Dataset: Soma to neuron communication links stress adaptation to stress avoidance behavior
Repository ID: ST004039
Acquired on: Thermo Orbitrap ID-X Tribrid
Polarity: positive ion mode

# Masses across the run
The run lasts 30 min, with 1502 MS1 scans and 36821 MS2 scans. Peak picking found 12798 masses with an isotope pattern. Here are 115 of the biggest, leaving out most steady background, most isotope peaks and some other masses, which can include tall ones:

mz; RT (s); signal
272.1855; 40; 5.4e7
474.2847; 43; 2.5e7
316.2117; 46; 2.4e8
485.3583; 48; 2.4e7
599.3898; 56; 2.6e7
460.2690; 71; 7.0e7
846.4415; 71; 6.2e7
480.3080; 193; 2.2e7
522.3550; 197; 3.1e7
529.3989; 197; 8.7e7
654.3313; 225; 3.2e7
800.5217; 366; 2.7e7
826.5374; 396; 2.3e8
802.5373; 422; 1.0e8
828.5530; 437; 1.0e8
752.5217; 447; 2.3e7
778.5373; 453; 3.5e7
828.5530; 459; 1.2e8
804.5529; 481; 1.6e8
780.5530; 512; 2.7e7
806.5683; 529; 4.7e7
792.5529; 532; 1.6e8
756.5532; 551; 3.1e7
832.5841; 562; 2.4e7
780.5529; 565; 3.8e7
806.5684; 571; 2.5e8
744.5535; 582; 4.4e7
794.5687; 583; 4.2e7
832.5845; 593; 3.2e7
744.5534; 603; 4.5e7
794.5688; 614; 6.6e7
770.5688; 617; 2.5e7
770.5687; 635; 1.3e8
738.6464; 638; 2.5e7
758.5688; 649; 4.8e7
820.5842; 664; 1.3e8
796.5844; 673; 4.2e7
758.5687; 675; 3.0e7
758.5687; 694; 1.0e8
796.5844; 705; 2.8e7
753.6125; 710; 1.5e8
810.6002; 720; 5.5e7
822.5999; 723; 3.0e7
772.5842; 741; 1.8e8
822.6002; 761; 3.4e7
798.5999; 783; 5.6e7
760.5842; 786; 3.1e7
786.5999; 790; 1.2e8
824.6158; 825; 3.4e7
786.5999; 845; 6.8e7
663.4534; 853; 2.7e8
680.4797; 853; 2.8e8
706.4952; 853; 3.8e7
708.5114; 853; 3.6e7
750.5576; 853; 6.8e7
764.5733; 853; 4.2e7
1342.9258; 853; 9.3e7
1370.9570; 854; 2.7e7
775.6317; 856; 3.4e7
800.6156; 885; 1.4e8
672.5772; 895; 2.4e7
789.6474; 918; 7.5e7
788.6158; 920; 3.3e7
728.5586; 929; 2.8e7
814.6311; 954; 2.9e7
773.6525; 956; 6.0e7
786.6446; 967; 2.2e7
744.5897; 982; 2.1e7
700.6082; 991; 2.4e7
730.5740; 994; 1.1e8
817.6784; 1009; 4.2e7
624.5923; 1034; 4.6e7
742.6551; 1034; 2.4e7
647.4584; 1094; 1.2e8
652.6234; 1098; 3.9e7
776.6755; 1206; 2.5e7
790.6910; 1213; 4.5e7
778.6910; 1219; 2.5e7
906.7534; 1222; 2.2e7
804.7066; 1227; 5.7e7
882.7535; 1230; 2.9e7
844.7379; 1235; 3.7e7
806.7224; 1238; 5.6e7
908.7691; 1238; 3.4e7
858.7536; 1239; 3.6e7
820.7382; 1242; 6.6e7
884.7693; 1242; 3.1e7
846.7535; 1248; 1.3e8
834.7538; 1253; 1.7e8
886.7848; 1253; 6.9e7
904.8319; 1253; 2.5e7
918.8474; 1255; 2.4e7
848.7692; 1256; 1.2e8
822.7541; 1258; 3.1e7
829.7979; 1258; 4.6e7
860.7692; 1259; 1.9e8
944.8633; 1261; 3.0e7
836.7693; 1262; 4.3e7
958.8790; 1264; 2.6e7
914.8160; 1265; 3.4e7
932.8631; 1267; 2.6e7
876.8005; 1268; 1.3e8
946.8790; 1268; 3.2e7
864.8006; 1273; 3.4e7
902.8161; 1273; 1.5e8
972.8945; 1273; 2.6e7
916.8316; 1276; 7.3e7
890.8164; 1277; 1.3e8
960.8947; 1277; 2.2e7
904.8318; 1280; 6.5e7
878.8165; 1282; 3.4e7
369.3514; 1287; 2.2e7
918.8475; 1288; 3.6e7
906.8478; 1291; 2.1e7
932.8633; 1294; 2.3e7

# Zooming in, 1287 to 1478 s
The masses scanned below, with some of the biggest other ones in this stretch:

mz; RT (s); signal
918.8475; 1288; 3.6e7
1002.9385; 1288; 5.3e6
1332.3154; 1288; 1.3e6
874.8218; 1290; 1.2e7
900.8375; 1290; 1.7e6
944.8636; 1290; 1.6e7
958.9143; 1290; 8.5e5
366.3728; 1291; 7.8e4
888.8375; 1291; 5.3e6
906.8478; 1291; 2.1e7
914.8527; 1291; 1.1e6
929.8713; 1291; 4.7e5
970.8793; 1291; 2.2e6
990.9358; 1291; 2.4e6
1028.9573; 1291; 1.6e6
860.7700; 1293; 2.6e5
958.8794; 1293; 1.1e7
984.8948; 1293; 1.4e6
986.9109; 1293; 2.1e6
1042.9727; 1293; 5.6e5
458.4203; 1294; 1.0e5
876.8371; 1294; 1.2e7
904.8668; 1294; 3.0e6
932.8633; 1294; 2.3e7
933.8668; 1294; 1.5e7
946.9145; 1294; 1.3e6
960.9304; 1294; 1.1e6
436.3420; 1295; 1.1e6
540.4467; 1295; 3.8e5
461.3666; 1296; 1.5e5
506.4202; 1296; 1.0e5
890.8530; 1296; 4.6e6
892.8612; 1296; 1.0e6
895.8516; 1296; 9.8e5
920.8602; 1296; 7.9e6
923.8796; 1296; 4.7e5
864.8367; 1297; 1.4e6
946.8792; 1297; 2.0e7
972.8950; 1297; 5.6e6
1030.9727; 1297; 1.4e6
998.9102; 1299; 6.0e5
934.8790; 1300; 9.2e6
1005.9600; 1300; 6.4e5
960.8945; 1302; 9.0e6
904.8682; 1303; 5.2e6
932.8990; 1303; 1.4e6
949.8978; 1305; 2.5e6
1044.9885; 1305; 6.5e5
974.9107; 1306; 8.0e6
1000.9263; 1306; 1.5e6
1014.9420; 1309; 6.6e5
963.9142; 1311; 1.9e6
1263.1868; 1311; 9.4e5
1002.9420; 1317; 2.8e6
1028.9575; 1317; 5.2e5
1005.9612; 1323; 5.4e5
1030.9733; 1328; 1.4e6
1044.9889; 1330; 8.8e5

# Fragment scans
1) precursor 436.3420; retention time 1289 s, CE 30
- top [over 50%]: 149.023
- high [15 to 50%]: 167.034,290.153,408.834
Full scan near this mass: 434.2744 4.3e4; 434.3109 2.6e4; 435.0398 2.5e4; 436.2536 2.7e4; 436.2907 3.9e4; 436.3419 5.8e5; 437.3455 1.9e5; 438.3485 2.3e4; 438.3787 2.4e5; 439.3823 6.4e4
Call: The ion is C26H46NO4+. Confidence 0.93. Likely class: Benzene and substituted derivatives.
Ranked candidates for C26H42O4 [M+NH4]+: Dinonyl phthalate, CCCCCCCCCOC(=O)c1ccccc1C(=O)OCCCCCCCCC, p=0.18 | 2-octadecoxycarbonylbenzoic acid, CCCCCCCCCCCCCCCCCCOC(=O)c1ccccc1C(=O)O, p=0.06 | Octyl decyl phthalate, CCCCCCCCCCOC(=O)c1ccccc1C(=O)OCCCCCCCC, p=0.05 | not listed, p=0.71
Annotated peaks: 167.034: C8H7O4+ | 149.023: C8H5O3+

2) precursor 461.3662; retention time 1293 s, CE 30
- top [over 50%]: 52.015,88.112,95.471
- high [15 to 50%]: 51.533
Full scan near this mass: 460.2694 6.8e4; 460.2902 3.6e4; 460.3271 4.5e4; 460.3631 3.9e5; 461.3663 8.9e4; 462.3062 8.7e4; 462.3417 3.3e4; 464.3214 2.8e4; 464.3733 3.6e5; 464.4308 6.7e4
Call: The ion is C25H50NO6+. The selected precursor is its M+1 isotope peak.

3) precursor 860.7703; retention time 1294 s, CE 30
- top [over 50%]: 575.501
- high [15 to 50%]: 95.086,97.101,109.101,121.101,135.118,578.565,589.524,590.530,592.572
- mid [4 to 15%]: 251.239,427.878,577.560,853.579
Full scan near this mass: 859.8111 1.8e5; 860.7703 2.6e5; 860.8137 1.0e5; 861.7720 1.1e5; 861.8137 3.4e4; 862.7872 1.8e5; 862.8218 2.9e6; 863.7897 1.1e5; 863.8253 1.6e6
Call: [M+NH4]+ of TG 51:3, C54H98O6 (rule-based lipid annotation).
Annotated peaks: 575.501: C37H67O4+ | 121.101: C9H13+ | 109.101: C8H13+ | 97.101: C7H13+ | 95.086: C7H11+

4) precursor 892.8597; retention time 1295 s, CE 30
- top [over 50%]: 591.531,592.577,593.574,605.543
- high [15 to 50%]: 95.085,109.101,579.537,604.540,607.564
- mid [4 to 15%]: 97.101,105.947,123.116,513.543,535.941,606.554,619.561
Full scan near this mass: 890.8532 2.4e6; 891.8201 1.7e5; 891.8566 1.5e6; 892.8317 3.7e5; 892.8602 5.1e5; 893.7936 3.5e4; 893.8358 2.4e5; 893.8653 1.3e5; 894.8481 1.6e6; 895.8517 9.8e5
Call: The ion is C57H112NO5+. Confidence 0.91. Likely class: Glycerolipids. The selected precursor is its M+2 isotope peak.

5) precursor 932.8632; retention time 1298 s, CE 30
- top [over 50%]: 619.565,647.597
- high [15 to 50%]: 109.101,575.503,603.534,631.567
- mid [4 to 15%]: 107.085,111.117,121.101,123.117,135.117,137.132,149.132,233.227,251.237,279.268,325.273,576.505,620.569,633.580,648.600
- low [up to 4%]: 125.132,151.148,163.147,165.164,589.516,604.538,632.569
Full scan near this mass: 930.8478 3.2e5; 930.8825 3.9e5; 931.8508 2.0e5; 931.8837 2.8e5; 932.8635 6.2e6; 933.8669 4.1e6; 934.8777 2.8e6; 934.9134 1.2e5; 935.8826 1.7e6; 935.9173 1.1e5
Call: Level 3: TG 56:2 | C59H110O6 | [M+NH4]+.
Annotated peaks: 647.597: C42H79O4+ | 633.580: C41H77O4+ | 631.567: C41H75O4+ | 619.565: C40H75O4+ | 603.534: C39H71O4+ | 575.503: C37H67O4+ | 325.273: C20H37O3+ | 279.268: C19H35O+ | 251.237: C17H31O+ | 233.227: C17H29+ | 149.132: C11H17+ | 137.132: C10H17+ | 135.117: C10H15+ | 123.117: C9H15+ | 121.101: C9H13+ | 111.117: C8H15+ | 109.101: C8H13+ | 107.085: C8H11+

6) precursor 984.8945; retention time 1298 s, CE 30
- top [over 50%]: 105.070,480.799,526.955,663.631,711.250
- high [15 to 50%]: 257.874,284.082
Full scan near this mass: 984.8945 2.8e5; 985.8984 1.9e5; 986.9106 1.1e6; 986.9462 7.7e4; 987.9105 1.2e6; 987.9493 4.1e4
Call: Ion formula probably C63H118NO6+. Some main peaks are unassigned, so the spectrum may be mixed.

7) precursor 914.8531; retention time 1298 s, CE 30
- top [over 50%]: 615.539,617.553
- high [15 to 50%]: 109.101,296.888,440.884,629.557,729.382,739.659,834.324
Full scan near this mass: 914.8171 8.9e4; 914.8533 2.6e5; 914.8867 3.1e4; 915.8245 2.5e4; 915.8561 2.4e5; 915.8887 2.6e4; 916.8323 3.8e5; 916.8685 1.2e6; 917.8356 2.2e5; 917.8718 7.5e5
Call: Ion formula probably C59H112NO5+. A better scan would help confirm this.

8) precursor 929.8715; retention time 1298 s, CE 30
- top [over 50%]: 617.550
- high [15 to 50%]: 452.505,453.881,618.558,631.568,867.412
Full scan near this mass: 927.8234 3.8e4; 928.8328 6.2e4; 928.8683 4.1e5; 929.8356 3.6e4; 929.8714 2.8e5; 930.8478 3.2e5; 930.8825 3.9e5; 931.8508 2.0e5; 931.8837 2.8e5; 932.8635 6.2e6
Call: Ion formula probably C60H114NO5+.

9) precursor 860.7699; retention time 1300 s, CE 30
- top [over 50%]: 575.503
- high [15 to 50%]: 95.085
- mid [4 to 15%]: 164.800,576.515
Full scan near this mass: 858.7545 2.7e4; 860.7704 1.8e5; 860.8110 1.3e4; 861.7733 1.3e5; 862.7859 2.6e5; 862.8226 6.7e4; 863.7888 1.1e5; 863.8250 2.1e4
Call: C54H102NO6+; most likely C54H98O6 as [M+NH4]+. No structure assigned. Confidence 0.77. Likely class: Glycerolipids.
Annotated peaks: 575.503: C37H67O4+ | 95.085: C7H11+

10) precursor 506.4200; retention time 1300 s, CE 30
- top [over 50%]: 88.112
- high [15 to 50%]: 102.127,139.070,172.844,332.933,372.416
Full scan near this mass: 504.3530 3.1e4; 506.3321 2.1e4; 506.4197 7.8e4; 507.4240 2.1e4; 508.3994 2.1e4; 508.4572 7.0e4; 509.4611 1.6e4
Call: Ion formula probably C31H56NO4+. A better scan would help confirm this. Confidence 0.77.
Annotated peaks: 102.127: C6H16N+ | 88.112: C5H14N+

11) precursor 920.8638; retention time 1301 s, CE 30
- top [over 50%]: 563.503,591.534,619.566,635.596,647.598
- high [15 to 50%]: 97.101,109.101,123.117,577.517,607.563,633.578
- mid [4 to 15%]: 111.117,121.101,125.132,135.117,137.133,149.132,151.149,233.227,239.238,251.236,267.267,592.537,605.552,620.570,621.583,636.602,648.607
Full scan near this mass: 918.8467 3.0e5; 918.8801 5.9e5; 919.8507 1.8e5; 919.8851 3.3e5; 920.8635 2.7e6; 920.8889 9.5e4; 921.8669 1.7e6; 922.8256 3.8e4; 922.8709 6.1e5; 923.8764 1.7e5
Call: [M+NH4]+ of TG 55:1, C58H110O6 (rule-based lipid annotation).
Annotated peaks: 647.598: C42H79O4+ | 635.596: C41H79O4+ | 619.566: C40H75O4+ | 607.563: C39H75O4+ | 591.534: C38H71O4+ | 577.517: C37H69O4+ | 563.503: C36H67O4+ | 251.236: C17H31O+ | 151.149: C11H19+ | 149.132: C11H17+ | 137.133: C10H17+ | 135.117: C10H15+ | 125.132: C9H17+ | 123.117: C9H15+ | 121.101: C9H13+ | 111.117: C8H15+ | 109.101: C8H13+ | 97.101: C7H13+

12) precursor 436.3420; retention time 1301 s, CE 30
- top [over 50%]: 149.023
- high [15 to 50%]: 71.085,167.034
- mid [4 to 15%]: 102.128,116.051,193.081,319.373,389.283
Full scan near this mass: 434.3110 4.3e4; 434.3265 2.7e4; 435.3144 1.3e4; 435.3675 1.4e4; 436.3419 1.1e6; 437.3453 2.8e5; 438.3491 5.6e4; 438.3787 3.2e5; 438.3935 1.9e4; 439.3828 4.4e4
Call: C26H46NO4+; most likely C26H42O4 as [M+NH4]+. No structure assigned. Confidence 0.91. Likely class: Benzene and substituted derivatives.
Ranked candidates for C26H42O4 [M+NH4]+: Dinonyl phthalate, CCCCCCCCCOC(=O)c1ccccc1C(=O)OCCCCCCCCC, p=0.11 | Octyl decyl phthalate, CCCCCCCCCCOC(=O)c1ccccc1C(=O)OCCCCCCCC, p=0.05 | 1-O-heptyl 2-O-undecyl benzene-1,2-dicarboxylate, CCCCCCCCCCCOC(=O)c1ccccc1C(=O)OCCCCCCC, p=0.04 | bis(2-ethylheptyl) benzene-1,2-dicarboxylate, CCCCCC(CC)COC(=O)c1ccccc1C(=O)OCC(CC)CCCCC, p=0.03 | not listed, p=0.77
Annotated peaks: 167.034: C8H7O4+ | 149.023: C8H5O3+ | 71.085: C5H11+

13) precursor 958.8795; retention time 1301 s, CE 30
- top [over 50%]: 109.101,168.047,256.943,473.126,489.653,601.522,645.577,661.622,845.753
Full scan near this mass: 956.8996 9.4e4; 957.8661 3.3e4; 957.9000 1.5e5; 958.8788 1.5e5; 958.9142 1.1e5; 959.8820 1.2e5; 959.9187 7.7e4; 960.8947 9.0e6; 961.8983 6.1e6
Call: Ion formula probably C61H116NO6+.

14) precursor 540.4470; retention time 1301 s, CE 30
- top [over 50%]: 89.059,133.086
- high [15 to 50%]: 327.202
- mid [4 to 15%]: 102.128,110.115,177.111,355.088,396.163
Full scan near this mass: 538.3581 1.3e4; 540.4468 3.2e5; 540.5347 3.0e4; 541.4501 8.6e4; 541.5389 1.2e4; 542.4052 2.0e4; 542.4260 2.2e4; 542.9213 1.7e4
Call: Tentatively CCCCCCCCCCCCCCOCCOCCOCCOCCOCCOCCOCCO or a related isomer (C28H58O8, [M+NH4]+). Confidence 0.59. Likely class: Organooxygen compounds.
Annotated peaks: 327.202: C14H31O8+

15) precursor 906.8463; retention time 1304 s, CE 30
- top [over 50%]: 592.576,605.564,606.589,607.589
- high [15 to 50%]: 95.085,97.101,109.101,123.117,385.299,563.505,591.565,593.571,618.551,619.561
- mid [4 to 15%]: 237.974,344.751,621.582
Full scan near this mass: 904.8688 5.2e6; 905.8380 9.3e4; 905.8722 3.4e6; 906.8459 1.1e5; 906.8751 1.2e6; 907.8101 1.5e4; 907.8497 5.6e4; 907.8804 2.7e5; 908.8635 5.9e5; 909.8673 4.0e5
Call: The ion is C57H112NO6+. A better scan would help confirm this. The spectrum may be mixed.

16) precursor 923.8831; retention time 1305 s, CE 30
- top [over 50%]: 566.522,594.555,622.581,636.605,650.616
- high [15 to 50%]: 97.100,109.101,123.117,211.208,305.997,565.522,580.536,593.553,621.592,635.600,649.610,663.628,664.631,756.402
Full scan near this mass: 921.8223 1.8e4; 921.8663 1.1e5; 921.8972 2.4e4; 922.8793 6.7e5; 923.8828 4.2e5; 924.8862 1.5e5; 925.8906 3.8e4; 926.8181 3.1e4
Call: The ion is C58H116NO6+. The selected precursor is its M+1 isotope peak.

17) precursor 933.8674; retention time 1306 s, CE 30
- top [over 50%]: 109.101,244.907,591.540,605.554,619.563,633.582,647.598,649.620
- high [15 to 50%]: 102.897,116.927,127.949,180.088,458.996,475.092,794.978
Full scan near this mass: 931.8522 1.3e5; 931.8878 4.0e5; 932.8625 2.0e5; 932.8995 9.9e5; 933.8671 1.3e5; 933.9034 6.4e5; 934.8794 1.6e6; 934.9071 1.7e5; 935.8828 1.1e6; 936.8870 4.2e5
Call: The ion is C59H114NO6+. The selected precursor is its M+1 isotope peak. The spectrum may be mixed.

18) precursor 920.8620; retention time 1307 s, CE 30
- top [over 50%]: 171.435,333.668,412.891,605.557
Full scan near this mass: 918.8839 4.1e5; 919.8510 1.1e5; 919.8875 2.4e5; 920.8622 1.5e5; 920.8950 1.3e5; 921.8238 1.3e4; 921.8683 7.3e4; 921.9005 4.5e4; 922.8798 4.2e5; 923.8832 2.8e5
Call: The ion is C58H114NO6+. A better scan would help confirm this. Some main peaks are unassigned, so the spectrum may be mixed.

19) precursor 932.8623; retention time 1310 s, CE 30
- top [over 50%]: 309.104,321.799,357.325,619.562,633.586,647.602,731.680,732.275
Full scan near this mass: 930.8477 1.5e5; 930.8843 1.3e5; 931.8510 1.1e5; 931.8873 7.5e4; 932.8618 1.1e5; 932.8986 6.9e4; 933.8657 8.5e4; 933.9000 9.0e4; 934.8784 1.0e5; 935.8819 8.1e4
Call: Ion formula probably C59H114NO6+.

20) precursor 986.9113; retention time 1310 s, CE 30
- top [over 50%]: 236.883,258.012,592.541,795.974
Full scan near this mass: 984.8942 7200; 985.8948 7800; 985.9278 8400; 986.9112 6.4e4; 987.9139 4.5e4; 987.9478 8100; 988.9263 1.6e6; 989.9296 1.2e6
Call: Ion formula probably C63H120NO6+. A better scan would help confirm this. Some main peaks are unassigned, so the spectrum may be mixed.

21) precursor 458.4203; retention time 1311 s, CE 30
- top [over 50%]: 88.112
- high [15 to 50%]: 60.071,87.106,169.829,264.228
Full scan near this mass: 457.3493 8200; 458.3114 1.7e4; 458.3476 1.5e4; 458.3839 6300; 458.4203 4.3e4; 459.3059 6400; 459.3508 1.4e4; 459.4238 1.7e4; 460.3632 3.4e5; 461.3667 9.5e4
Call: Ion formula probably C27H56NO4+. A better scan would help confirm this.

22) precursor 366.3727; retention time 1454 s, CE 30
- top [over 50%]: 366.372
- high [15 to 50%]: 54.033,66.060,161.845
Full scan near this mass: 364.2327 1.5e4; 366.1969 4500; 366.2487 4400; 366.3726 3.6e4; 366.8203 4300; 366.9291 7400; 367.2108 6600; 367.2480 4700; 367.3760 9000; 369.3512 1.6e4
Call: The ion is C24H48NO+. A better scan would help confirm this.

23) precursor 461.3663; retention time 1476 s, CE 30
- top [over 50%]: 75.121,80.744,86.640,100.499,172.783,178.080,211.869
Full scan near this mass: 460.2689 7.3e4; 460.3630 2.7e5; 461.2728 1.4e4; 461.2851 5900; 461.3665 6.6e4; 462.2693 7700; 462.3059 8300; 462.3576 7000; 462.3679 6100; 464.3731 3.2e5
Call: The ion is C25H50NO6+. The selected precursor is its M+1 isotope peak.

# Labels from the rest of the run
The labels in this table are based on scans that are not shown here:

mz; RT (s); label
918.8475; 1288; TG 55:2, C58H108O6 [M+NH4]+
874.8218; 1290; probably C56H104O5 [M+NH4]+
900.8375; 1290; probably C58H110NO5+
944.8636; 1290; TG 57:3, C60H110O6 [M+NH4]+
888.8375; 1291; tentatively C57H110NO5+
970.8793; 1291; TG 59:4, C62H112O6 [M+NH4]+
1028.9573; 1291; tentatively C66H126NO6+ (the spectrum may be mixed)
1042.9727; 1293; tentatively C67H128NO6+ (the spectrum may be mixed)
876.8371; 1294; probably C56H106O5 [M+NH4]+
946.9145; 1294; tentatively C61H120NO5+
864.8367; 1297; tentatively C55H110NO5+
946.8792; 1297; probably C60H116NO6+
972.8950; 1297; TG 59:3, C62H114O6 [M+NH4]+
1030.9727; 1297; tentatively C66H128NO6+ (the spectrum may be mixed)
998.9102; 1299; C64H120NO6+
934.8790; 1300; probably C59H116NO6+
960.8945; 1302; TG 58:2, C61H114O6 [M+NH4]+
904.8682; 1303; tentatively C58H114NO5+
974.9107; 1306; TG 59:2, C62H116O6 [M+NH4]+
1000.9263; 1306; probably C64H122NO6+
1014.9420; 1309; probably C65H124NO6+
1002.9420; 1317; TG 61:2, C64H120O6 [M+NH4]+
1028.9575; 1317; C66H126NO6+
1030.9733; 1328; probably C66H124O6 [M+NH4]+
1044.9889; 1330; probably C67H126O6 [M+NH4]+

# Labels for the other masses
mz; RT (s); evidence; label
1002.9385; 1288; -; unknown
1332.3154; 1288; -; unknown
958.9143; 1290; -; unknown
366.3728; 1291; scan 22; probably C24H48NO+
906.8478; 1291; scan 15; probably C57H112NO6+ (the spectrum may be mixed)
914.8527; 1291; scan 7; tentatively C59H112NO5+
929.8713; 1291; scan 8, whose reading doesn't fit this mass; unknown
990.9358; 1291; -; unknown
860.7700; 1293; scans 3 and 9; TG 51:3, C54H98O6 [M+NH4]+
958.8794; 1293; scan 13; tentatively C61H116NO6+
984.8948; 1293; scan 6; tentatively C63H118NO6+ (the spectrum may be mixed)
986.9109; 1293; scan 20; tentatively C63H120NO6+ (the spectrum may be mixed)
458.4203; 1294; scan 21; tentatively C27H56NO4+
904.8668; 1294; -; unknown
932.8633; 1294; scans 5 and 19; TG 56:2, C59H110O6 [M+NH4]+
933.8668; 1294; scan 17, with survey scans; probably an isotope peak of 932.8633
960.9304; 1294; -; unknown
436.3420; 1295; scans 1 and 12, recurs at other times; probably C26H42O4 [M+NH4]+ (perhaps background, or a peak's tail)
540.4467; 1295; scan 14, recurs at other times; tentatively CCCCCCCCCCCCCCOCCOCCOCCOCCOCCOCCOCCO or an isomer, C28H58O8 [M+NH4]+, usually a lab contaminant (perhaps background, or a peak's tail)
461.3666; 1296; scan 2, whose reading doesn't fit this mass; unknown
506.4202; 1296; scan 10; tentatively C31H56NO4+
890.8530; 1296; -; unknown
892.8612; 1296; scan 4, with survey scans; probably an isotope peak of 890.8530
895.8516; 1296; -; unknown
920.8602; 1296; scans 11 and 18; TG 55:1, C58H110O6 [M+NH4]+
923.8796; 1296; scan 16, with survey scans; probably an isotope peak of 920.8602
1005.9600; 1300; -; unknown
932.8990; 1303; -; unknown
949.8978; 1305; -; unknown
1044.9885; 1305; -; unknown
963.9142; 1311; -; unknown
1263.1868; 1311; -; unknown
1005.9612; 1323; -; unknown